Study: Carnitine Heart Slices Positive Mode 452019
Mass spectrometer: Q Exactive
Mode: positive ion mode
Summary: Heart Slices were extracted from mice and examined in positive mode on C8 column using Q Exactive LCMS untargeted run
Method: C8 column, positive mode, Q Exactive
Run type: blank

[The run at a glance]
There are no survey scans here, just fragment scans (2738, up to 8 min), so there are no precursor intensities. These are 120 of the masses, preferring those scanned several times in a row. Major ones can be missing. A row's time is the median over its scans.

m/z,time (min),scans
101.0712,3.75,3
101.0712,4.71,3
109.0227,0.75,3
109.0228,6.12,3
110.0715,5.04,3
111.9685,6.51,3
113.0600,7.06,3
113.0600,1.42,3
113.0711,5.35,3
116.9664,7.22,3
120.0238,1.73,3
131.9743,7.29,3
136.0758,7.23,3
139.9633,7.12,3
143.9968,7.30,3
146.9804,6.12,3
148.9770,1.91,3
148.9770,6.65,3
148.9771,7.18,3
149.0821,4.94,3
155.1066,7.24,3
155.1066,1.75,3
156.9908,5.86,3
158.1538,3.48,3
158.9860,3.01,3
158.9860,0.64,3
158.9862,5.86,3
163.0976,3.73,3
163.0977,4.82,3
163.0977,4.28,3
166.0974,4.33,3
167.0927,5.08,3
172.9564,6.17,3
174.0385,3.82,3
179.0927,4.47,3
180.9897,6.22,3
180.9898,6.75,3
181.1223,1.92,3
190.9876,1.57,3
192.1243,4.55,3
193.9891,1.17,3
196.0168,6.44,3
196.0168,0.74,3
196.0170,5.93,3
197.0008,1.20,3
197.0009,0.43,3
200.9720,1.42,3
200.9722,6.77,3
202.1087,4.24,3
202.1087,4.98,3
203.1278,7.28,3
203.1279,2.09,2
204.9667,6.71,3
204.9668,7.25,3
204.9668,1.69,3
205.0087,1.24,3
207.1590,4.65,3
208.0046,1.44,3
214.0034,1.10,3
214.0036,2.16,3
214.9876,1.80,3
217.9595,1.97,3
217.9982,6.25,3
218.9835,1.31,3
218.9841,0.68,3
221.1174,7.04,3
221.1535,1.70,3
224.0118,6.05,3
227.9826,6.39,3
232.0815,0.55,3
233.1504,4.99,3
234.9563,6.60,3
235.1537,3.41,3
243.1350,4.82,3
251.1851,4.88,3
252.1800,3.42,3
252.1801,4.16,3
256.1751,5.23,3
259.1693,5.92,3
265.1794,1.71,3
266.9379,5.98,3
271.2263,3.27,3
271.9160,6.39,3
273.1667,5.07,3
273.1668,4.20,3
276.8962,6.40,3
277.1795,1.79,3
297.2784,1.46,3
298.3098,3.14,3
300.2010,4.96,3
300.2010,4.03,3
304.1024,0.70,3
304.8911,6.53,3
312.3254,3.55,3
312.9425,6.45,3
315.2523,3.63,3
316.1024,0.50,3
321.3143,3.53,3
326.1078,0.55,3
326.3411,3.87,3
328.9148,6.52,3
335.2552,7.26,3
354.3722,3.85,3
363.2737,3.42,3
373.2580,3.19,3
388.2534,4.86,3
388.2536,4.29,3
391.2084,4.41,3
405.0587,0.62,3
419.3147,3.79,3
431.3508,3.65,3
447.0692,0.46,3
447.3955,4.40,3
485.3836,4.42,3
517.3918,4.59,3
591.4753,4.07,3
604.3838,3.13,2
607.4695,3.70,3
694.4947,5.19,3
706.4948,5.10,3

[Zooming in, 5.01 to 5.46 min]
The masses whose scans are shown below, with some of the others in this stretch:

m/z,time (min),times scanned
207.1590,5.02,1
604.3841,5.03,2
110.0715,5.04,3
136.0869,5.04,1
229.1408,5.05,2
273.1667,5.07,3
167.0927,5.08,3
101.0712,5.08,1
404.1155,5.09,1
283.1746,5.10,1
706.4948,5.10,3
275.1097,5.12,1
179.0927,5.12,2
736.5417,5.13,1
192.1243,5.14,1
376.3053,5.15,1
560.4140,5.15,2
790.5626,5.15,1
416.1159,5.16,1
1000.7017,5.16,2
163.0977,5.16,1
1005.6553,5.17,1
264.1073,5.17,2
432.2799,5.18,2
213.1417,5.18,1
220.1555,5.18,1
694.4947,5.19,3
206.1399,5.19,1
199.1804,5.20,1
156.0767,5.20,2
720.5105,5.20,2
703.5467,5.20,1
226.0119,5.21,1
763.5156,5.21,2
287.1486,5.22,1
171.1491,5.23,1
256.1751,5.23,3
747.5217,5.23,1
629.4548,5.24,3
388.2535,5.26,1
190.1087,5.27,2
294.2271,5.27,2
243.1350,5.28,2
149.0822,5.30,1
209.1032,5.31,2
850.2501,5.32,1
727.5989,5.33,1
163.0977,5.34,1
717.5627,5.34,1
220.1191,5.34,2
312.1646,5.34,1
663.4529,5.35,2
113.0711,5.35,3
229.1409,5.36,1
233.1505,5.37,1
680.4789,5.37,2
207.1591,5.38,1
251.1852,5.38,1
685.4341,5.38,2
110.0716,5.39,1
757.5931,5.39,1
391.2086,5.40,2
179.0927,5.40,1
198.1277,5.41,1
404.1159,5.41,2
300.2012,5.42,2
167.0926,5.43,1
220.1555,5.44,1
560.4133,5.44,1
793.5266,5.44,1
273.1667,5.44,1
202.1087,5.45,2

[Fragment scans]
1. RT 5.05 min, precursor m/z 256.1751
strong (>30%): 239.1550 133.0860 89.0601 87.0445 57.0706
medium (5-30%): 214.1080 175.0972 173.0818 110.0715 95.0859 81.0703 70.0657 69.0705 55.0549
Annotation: Ion formula probably C10H26NO6+. This ion alone may not settle the call. Confidence 0.87.
Peaks:
  55.0549 = C4H7+
  57.0706 = C4H9+
  69.0705 = C5H9+
  81.0703 = C6H9+
  87.0445 = C4H7O2+
  89.0601 = C4H9O2+
  95.0859 = C7H11+
  133.0860 = C6H13O3+
  175.0972 = C8H15O4+

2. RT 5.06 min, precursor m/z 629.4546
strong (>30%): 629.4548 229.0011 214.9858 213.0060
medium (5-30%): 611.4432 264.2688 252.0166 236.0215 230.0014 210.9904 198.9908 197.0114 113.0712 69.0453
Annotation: Low-mass fragments fit 113.0712 C5H9N2O+, 69.0453 C3H5N2+. No confident formula. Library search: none.

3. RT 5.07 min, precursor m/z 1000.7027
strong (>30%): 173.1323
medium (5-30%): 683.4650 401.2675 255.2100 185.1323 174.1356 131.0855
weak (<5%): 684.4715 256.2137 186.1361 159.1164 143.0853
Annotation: Ion formula probably C65H94NO7+. Confidence 0.66.
Possible structures for C65H90O7 [M+NH4]+ (probability):
  CC(C)c1ccc2c(c1)CCC1C(C)(C(=O)OCC(CO)(COC(=O)C3(C)CCCC4(C)c5ccc(C(C)C)cc5CCC34)COC(=O)C3(C)CCCC4(C)c5ccc(C(C)C)cc5CCC34)CCCC21C 45%
  CC(C)c1ccc2c(c1)CCC1CC(C)(C(=O)OCC(CO)(COC(=O)C3(C)CCCC4(C)c5ccc(C(C)C)cc5CCC34)COC(=O)C3(C)CCCC4(C)c5ccc(C(C)C)cc5CCC34)CCC21C 4%
  other 51%
Peaks:
  131.0855 = C10H11+
  143.0853 = C11H11+
  173.1323 = C13H17+
  185.1323 = C14H17+
  255.2100 = C19H27+

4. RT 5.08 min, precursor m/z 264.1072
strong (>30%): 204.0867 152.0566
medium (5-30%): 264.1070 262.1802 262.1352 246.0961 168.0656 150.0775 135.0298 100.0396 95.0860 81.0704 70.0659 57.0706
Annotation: Ion formula probably C10H18NO7+. This spectrum alone may not be enough to confirm it.

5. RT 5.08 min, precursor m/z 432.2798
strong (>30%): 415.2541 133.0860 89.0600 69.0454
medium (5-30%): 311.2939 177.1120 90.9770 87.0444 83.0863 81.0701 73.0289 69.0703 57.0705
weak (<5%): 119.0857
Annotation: Likely Nonaethylene glycol, OCCOCCOCCOCCOCCOCCOCCOCCOCCO or a close isomer (C18H38O10, [M+NH4]+). Confidence 0.90. Class: Organooxygen compounds.
Possible structures for C18H38O10 [M+NH4]+ (probability):
  Nonaethylene glycol, OCCOCCOCCOCCOCCOCCOCCOCCOCCO 42%
  other 58%
Peaks:
  57.0705 = C4H9+
  69.0703 = C5H9+
  73.0289 = C3H5O2+
  81.0701 = C6H9+
  83.0863 = C6H11+
  87.0444 = C4H7O2+
  89.0600 = C4H9O2+
  119.0857 = C9H11+
  133.0860 = C6H13O3+
  177.1120 = C8H17O4+
  415.2541 = C18H39O10+ (loss of NH3)

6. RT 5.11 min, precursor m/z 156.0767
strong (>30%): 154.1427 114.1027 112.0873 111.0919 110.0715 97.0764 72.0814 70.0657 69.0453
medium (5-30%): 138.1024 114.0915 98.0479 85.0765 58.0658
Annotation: Ion C6H10N3O2+, likely [M+H]+ of C6H9N3O2; structure open. Confidence 0.77.
Possible structures for C6H9N3O2 [M+H]+ (probability):
  histidine, NC(Cc1c[nH]cn1)C(=O)O 17%
  other 83%
Peaks:
  58.0658 = C3H8N+ (loss of C3H2N2O2)
  69.0453 = C3H5N2+ (loss of C3H5NO2)
  70.0657 = C4H8N+ (loss of C2H2N2O2)
  72.0814 = C4H10N+ (loss of C2N2O2)
  85.0765 = C4H9N2+ (loss of C2HNO2)
  97.0764 = C5H9N2+ (loss of CHNO2)
  110.0715 = C5H8N3+ (loss of CH2O2)
  112.0873 = C5H10N3+ (loss of CO2)

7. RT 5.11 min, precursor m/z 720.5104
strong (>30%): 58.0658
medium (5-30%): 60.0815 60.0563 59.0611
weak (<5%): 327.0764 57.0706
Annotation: Low-mass fragments fit 60.0815 C3H10N+, 59.0611 C2H7N2+, 58.0658 C3H8N+. No confident formula. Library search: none.

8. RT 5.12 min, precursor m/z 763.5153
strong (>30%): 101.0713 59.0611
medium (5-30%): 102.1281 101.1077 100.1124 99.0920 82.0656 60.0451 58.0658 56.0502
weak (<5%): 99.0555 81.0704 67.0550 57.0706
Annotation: Low-mass fragments fit 102.1281 C6H16N+, 101.1077 C5H13N2+, 101.0713 C4H9N2O+, 100.1124 C6H14N+, 99.0920 C5H11N2+, 82.0656 C5H8N+, 60.0451 C2H6NO+, 59.0611 C2H7N2+, 58.0658 C3H8N+, 56.0502 C3H6N+. No confident formula. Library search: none.

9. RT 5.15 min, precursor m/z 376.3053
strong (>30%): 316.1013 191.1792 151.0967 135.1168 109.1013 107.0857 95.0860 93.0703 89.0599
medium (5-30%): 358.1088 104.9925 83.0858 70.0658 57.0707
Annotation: The ion is C20H42NO5+. Confidence 0.97.
Peaks:
  57.0707 = C4H9+
  83.0858 = C6H11+
  93.0703 = C7H9+
  95.0860 = C7H11+
  107.0857 = C8H11+
  109.1013 = C8H13+
  135.1168 = C10H15+
  151.0967 = C6H15O4+
  191.1792 = C14H23+

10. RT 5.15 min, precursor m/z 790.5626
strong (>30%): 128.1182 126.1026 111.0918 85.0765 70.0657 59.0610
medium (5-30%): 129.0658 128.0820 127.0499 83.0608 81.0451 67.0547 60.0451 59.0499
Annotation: Low-mass fragments fit 129.0658 C5H9N2O2+, 128.1182 C6H14N3+, 128.0820 C5H10N3O+, 127.0499 C5H7N2O2+, 126.1026 C6H12N3+, 111.0918 C6H11N2+, 85.0765 C4H9N2+, 83.0608 C4H7N2+, 81.0451 C4H5N2+, 70.0657 C4H8N+, 67.0547 C5H7+, 60.0451 C2H6NO+, 59.0610 C2H7N2+, 59.0499 C3H7O+. Commonly read as 70.0657 (proline immonium), though other structures fit. No confident formula. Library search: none.

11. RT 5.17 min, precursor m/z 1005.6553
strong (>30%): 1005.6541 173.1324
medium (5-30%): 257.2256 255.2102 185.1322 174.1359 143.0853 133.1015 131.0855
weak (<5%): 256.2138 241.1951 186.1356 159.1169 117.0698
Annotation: Low-mass fragments fit 173.1324 C13H17+, 143.0853 C11H11+, 133.1015 C10H13+, 131.0855 C10H11+. No confident formula. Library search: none.

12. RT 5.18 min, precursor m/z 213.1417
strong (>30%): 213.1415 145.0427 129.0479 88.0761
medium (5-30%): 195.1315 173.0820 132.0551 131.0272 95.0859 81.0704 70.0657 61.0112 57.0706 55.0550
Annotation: Precursor loses H2O to 195.1315. Low-mass fragments fit 95.0859 C7H11+, 81.0704 C6H9+, 70.0657 C4H8N+. Commonly read as 70.0657 (proline immonium), though other structures fit. No confident formula. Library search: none.

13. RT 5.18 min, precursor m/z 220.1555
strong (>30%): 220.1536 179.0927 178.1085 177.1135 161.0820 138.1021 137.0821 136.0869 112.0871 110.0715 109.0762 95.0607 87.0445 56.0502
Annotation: Ion formula probably C11H18N5+. Confidence 0.52.
Peaks:
  56.0502 = C3H6N+ (loss of C8H12N4)
  95.0607 = C5H7N2+ (loss of C6H11N3)
  109.0762 = C6H9N2+ (loss of C5H9N3)
  110.0715 = C5H8N3+ (loss of C6H10N2)
  112.0871 = C5H10N3+ (loss of C6H8N2)
  136.0869 = C7H10N3+ (loss of C4H8N2)
  137.0821 = C6H9N4+ (loss of C5H9N)
  138.1021 = C7H12N3+ (loss of C4H6N2)
  161.0820 = C8H9N4+ (loss of C3H9N)
  178.1085 = C8H12N5+ (loss of C3H6)
  220.1536 = C11H18N5+ precursor

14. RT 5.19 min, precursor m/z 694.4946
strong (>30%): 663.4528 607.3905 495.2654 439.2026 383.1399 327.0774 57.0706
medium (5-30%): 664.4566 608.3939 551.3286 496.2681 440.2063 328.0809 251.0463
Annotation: Precursor loses CH5N to 663.4528. Low-mass fragments fit 57.0706 C4H9+. Candidate ion formulas, none certain: C36H74NO7P2+ 0.09. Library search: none.

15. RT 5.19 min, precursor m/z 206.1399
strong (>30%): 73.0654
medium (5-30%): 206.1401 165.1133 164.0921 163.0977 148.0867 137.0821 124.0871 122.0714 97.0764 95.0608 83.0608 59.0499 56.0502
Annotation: The ion is C10H16N5+. A better scan would help confirm this. Confidence 0.91.
Peaks:
  56.0502 = C3H6N+ (loss of C7H10N4)
  83.0608 = C4H7N2+ (loss of C6H9N3)
  95.0608 = C5H7N2+ (loss of C5H9N3)
  97.0764 = C5H9N2+ (loss of C5H7N3)
  122.0714 = C6H8N3+ (loss of C4H8N2)
  124.0871 = C6H10N3+ (loss of C4H6N2)
  137.0821 = C6H9N4+ (loss of C4H7N)
  148.0867 = C8H10N3+ (loss of C2H6N2)
  163.0977 = C8H11N4+ (loss of C2H5N)
  165.1133 = C8H13N4+ (loss of C2H3N)
  206.1401 = C10H16N5+ precursor

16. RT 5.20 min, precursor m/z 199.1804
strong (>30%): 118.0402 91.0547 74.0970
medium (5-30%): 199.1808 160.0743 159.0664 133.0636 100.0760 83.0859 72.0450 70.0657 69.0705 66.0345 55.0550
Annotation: Ion formula probably C11H23N2O+. This spectrum alone may not be enough to confirm it. Confidence 0.83.
Possible structures for C11H22N2O [M+H]+ (probability):
  3-cyclohexyl-1,1-diethylurea, CCN(CC)C(=O)NC1CCCCC1 30%
  3-(cyclopentylmethyl)-1,1-diethylurea, CCN(CC)C(=O)NCC1CCCC1 4%
  other 66%
Peaks:
  55.0550 = C4H7+ (loss of C7H16N2O)
  66.0345 = C4H4N+
  69.0705 = C5H9+ (loss of C6H14N2O)
  70.0657 = C4H8N+ (loss of C7H15NO)
  72.0450 = C3H6NO+ (loss of C8H17N)
  74.0970 = C4H12N+ (loss of C7H11NO)
  83.0859 = C6H11+ (loss of C5H12N2O)
  91.0547 = C7H7+
  100.0760 = C5H10NO+ (loss of C6H13N)
  199.1808 = C11H23N2O+ precursor

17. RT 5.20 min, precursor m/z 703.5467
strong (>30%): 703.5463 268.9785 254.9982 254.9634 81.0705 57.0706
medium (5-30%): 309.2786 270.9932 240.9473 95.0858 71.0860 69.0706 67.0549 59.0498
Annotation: Low-mass fragments fit 95.0858 C7H11+, 81.0705 C6H9+, 71.0860 C5H11+, 69.0706 C5H9+, 67.0549 C5H7+, 59.0498 C3H7O+, 57.0706 C4H9+. No confident formula. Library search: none.

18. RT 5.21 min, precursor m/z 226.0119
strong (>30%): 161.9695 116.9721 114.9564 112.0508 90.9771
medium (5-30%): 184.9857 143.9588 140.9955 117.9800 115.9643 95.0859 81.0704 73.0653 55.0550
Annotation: Reads as inorganic or metal-containing ion. A better scan would help confirm this. Confidence 0.78.

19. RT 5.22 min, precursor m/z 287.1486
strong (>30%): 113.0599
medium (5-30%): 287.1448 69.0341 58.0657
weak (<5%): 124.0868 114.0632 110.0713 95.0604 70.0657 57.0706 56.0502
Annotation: [M+H]+ of C14H22O6; best candidate, uncertain: C=C(C)C(=O)OCCOCCOCCOC(=O)C(=C)C. Confidence 0.58.
Possible structures for C14H22O6 [M+H]+ (probability):
  C=C(C)C(=O)OCCOCCOCCOC(=O)C(=C)C 58%
  other 42%
Peaks:
  69.0341 = C4H5O+
  113.0599 = C6H9O2+ (loss of C8H14O4)

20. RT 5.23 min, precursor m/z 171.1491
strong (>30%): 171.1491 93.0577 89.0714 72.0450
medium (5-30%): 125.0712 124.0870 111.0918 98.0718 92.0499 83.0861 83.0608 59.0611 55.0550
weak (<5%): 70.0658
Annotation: Ion C9H19N2O+, likely [M+H]+ of C9H18N2O; structure open. Confidence 0.88.
Possible structures for C9H18N2O [M+H]+ (probability):
  3-Cyclohexyl-1,1-dimethylurea, CN(C)C(=O)NC1CCCCC1 35%
  other 65%
Peaks:
  55.0550 = C4H7+ (loss of C5H12N2O)
  59.0611 = C2H7N2+ (loss of C7H12O)
  70.0658 = C4H8N+ (loss of C5H11NO)
  72.0450 = C3H6NO+ (loss of C6H13N)
  83.0608 = C4H7N2+ (loss of C5H12O)
  83.0861 = C6H11+ (loss of C3H8N2O)
  89.0714 = C3H9N2O+ (loss of C6H10)
  92.0499 = C6H6N+
  93.0577 = C6H7N+•
  111.0918 = C6H11N2+ (loss of C3H8O)
  171.1491 = C9H19N2O+ precursor

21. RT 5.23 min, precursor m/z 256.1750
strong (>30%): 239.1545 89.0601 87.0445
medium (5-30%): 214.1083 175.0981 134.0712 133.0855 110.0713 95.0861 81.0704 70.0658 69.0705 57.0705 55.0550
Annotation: The ion is C10H26NO6+. This ion alone may not settle the call. Confidence 0.93.
Peaks:
  55.0550 = C4H7+
  57.0705 = C4H9+
  69.0705 = C5H9+
  81.0704 = C6H9+
  87.0445 = C4H7O2+
  89.0601 = C4H9O2+
  95.0861 = C7H11+
  133.0855 = C6H13O3+

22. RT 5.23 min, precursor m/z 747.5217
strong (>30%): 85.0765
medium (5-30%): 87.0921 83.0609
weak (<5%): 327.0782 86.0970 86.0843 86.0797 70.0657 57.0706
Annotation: Low-mass fragments fit 87.0921 C4H11N2+, 85.0765 C4H9N2+, 83.0609 C4H7N2+. No confident formula. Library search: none.

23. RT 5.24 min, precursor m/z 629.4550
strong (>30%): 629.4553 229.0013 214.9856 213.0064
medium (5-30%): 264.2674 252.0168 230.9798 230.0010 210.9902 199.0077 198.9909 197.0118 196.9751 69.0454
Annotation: Low-mass fragments fit 69.0454 C3H5N2+. No confident formula. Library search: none.

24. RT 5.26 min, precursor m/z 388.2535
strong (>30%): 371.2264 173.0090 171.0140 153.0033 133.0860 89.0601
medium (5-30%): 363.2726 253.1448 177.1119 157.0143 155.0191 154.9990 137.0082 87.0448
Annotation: Likely Octaethylene glycol, OCCOCCOCCOCCOCCOCCOCCOCCO (C16H34O9, [M+NH4]+). Confidence 0.83.
Possible structures for C16H34O9 [M+NH4]+ (probability):
  Octaethylene glycol, OCCOCCOCCOCCOCCOCCOCCOCCO 83%
  other 17%
Peaks:
  87.0448 = C4H7O2+
  89.0601 = C4H9O2+ (piece *CCOCCO)
  133.0860 = C6H13O3+ (piece *CCOCCOCCO)
  137.0082 = C3H5O6+
  157.0143 = C6H5O5+
  177.1119 = C8H17O4+ (piece *CCOCCOCCOCCO)

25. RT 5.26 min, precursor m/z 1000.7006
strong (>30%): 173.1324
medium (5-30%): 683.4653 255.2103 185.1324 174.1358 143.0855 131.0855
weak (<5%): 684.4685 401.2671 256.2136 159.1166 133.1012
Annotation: Ion formula probably C65H94NO7+. Confidence 0.66.
Possible structures for C65H90O7 [M+NH4]+ (probability):
  CC(C)c1ccc2c(c1)CCC1C(C)(C(=O)OCC(CO)(COC(=O)C3(C)CCCC4(C)c5ccc(C(C)C)cc5CCC34)COC(=O)C3(C)CCCC4(C)c5ccc(C(C)C)cc5CCC34)CCCC21C 45%
  CC(C)c1ccc2c(c1)CCC1CC(C)(C(=O)OCC(CO)(COC(=O)C3(C)CCCC4(C)c5ccc(C(C)C)cc5CCC34)COC(=O)C3(C)CCCC4(C)c5ccc(C(C)C)cc5CCC34)CCC21C 4%
  other 51%
Peaks:
  131.0855 = C10H11+
  143.0855 = C11H11+
  173.1324 = C13H17+
  185.1324 = C14H17+
  255.2103 = C19H27+
  683.4653 = C45H63O5+

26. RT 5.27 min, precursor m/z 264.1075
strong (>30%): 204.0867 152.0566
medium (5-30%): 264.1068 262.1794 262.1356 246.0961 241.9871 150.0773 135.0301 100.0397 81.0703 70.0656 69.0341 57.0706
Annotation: Ion formula probably C10H18NO7+. This spectrum alone may not be enough to confirm it.

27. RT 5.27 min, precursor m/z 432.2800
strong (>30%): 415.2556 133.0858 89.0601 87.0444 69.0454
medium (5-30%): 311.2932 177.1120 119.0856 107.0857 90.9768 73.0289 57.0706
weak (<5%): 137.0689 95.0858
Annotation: Likely Nonaethylene glycol, OCCOCCOCCOCCOCCOCCOCCOCCOCCO or a close isomer (C18H38O10, [M+NH4]+). Confidence 0.90.
Possible structures for C18H38O10 [M+NH4]+ (probability):
  Nonaethylene glycol, OCCOCCOCCOCCOCCOCCOCCOCCOCCO 42%
  other 58%
Peaks:
  57.0706 = C4H9+
  73.0289 = C3H5O2+
  87.0444 = C4H7O2+
  89.0601 = C4H9O2+
  95.0858 = C7H11+
  107.0857 = C8H11+
  119.0856 = C9H11+
  133.0858 = C6H13O3+
  177.1120 = C8H17O4+
  415.2556 = C18H39O10+ (loss of NH3)

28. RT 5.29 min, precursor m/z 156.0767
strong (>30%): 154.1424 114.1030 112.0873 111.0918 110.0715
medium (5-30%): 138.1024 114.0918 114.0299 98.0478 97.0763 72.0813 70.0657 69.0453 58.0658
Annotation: Ion C6H10N3O2+, likely [M+H]+ of C6H9N3O2; structure open. Confidence 0.77.
Possible structures for C6H9N3O2 [M+H]+ (probability):
  histidine, NC(Cc1c[nH]cn1)C(=O)O 17%
  other 83%
Peaks:
  58.0658 = C3H8N+ (loss of C3H2N2O2)
  69.0453 = C3H5N2+ (loss of C3H5NO2)
  70.0657 = C4H8N+ (loss of C2H2N2O2)
  72.0813 = C4H10N+ (loss of C2N2O2)
  97.0763 = C5H9N2+ (loss of CHNO2)
  110.0715 = C5H8N3+ (loss of CH2O2)
  112.0873 = C5H10N3+ (loss of CO2)
  114.0299 = C3H4N3O2+ (loss of C3H6)

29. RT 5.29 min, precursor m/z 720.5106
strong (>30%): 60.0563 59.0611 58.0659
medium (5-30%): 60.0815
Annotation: Low-mass fragments fit 60.0815 C3H10N+, 59.0611 C2H7N2+, 58.0659 C3H8N+. No confident formula. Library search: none.

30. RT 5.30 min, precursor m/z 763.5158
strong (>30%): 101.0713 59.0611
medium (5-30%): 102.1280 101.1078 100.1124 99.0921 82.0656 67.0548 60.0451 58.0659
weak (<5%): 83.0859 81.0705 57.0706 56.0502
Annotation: Low-mass fragments fit 102.1280 C6H16N+, 101.1078 C5H13N2+, 101.0713 C4H9N2O+, 100.1124 C6H14N+, 99.0921 C5H11N2+, 82.0656 C5H8N+, 67.0548 C5H7+, 60.0451 C2H6NO+, 59.0611 C2H7N2+, 58.0659 C3H8N+. No confident formula. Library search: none.

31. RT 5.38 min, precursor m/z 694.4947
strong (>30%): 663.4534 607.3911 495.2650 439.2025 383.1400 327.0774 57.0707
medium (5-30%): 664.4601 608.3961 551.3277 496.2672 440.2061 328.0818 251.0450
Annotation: Precursor loses CH5N to 663.4534. No confident formula. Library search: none.

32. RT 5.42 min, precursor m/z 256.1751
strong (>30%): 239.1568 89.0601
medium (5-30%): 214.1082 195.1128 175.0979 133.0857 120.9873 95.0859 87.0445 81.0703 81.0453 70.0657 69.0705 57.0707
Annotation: Ion formula probably C10H26NO6+. This ion alone may not settle the call.

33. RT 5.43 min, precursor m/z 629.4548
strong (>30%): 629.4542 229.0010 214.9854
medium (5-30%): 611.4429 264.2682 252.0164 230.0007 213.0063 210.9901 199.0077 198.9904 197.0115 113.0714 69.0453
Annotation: Low-mass fragments fit 113.0714 C5H9N2O+, 69.0453 C3H5N2+. No confident formula. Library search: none.

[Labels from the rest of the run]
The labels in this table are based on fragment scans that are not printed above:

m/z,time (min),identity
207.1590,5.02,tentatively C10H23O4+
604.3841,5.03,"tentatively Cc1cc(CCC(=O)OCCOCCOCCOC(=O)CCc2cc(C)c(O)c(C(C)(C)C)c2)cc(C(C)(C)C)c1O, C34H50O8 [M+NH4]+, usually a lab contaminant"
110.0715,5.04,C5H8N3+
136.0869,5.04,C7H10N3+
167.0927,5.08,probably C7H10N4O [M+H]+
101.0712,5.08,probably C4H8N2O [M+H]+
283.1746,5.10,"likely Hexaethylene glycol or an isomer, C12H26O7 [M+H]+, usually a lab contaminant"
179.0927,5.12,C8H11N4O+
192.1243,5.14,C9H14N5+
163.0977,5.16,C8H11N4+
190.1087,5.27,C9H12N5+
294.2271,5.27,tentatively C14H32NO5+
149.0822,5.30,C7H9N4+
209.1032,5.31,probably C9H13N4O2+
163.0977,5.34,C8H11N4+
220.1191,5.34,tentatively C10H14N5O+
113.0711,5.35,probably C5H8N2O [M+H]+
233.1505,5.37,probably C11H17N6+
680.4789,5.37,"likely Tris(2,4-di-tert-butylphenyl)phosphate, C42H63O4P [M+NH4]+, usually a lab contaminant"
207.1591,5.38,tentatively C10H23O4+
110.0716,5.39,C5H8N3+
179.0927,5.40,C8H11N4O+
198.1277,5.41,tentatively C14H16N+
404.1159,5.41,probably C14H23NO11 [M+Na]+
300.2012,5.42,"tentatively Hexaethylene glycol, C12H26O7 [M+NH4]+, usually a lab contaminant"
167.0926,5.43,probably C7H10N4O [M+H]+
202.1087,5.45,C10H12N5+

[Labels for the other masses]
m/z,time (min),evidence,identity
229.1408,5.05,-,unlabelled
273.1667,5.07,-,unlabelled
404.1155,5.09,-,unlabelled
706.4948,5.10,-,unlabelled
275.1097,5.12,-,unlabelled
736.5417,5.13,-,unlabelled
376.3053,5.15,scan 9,C20H42NO5+
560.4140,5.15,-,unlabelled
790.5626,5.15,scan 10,unlabelled
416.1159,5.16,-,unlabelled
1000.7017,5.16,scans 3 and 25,tentatively C65H94NO7+
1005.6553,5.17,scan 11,unlabelled
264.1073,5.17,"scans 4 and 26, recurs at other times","tentatively C10H18NO7+ (perhaps background, or a peak's tail)"
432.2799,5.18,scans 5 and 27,"likely Nonaethylene glycol or an isomer, C18H38O10 [M+NH4]+, usually a lab contaminant"
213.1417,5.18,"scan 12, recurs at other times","unlabelled (perhaps background, or a peak's tail)"
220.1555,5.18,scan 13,tentatively C11H18N5+
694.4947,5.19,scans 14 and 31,unlabelled
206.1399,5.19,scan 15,probably C10H16N5+
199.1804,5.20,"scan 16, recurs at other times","tentatively C11H23N2O+ (perhaps background, or a peak's tail)"
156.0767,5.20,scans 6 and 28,probably C6H9N3O2 [M+H]+
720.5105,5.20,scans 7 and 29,unlabelled
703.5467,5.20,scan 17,unlabelled
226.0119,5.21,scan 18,probably an inorganic or metal-containing ion
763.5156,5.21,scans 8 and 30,unlabelled
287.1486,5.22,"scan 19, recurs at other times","tentatively C=C(C)C(=O)OCCOCCOCCOC(=O)C(=C)C, C14H22O6 [M+H]+, usually a lab contaminant (perhaps background, or a peak's tail)"
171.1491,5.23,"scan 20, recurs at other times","probably C9H18N2O [M+H]+ (perhaps background, or a peak's tail)"
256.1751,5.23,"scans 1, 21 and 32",tentatively C10H26NO6+
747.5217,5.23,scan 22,unlabelled
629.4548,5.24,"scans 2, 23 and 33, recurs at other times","unlabelled (perhaps background, or a peak's tail)"
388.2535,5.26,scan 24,"likely Octaethylene glycol, C16H34O9 [M+NH4]+, usually a lab contaminant"
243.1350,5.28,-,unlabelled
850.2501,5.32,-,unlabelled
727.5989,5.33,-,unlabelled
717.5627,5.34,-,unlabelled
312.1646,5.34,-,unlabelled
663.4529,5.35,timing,"probably [M+H]+ of the molecule that gives 680.4789 (likely Tris(2,4-di-tert-butylphenyl)phosphate), usually a lab contaminant"
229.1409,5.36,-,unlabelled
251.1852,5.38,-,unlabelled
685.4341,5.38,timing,"probably [M+Na]+ of the molecule that gives 680.4789 (likely Tris(2,4-di-tert-butylphenyl)phosphate), usually a lab contaminant"
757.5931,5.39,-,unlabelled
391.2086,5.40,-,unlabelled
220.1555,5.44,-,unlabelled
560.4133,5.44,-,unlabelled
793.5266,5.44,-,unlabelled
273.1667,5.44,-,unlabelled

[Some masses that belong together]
- At 5.37 min, 3 masses probably come from one molecule, likely Tris(2,4-di-tert-butylphenyl)phosphate (C42H63O4P), usually a lab contaminant: 680.4789 [M+NH4]+, 663.4529 [M+H]+ and 685.4341 [M+Na]+.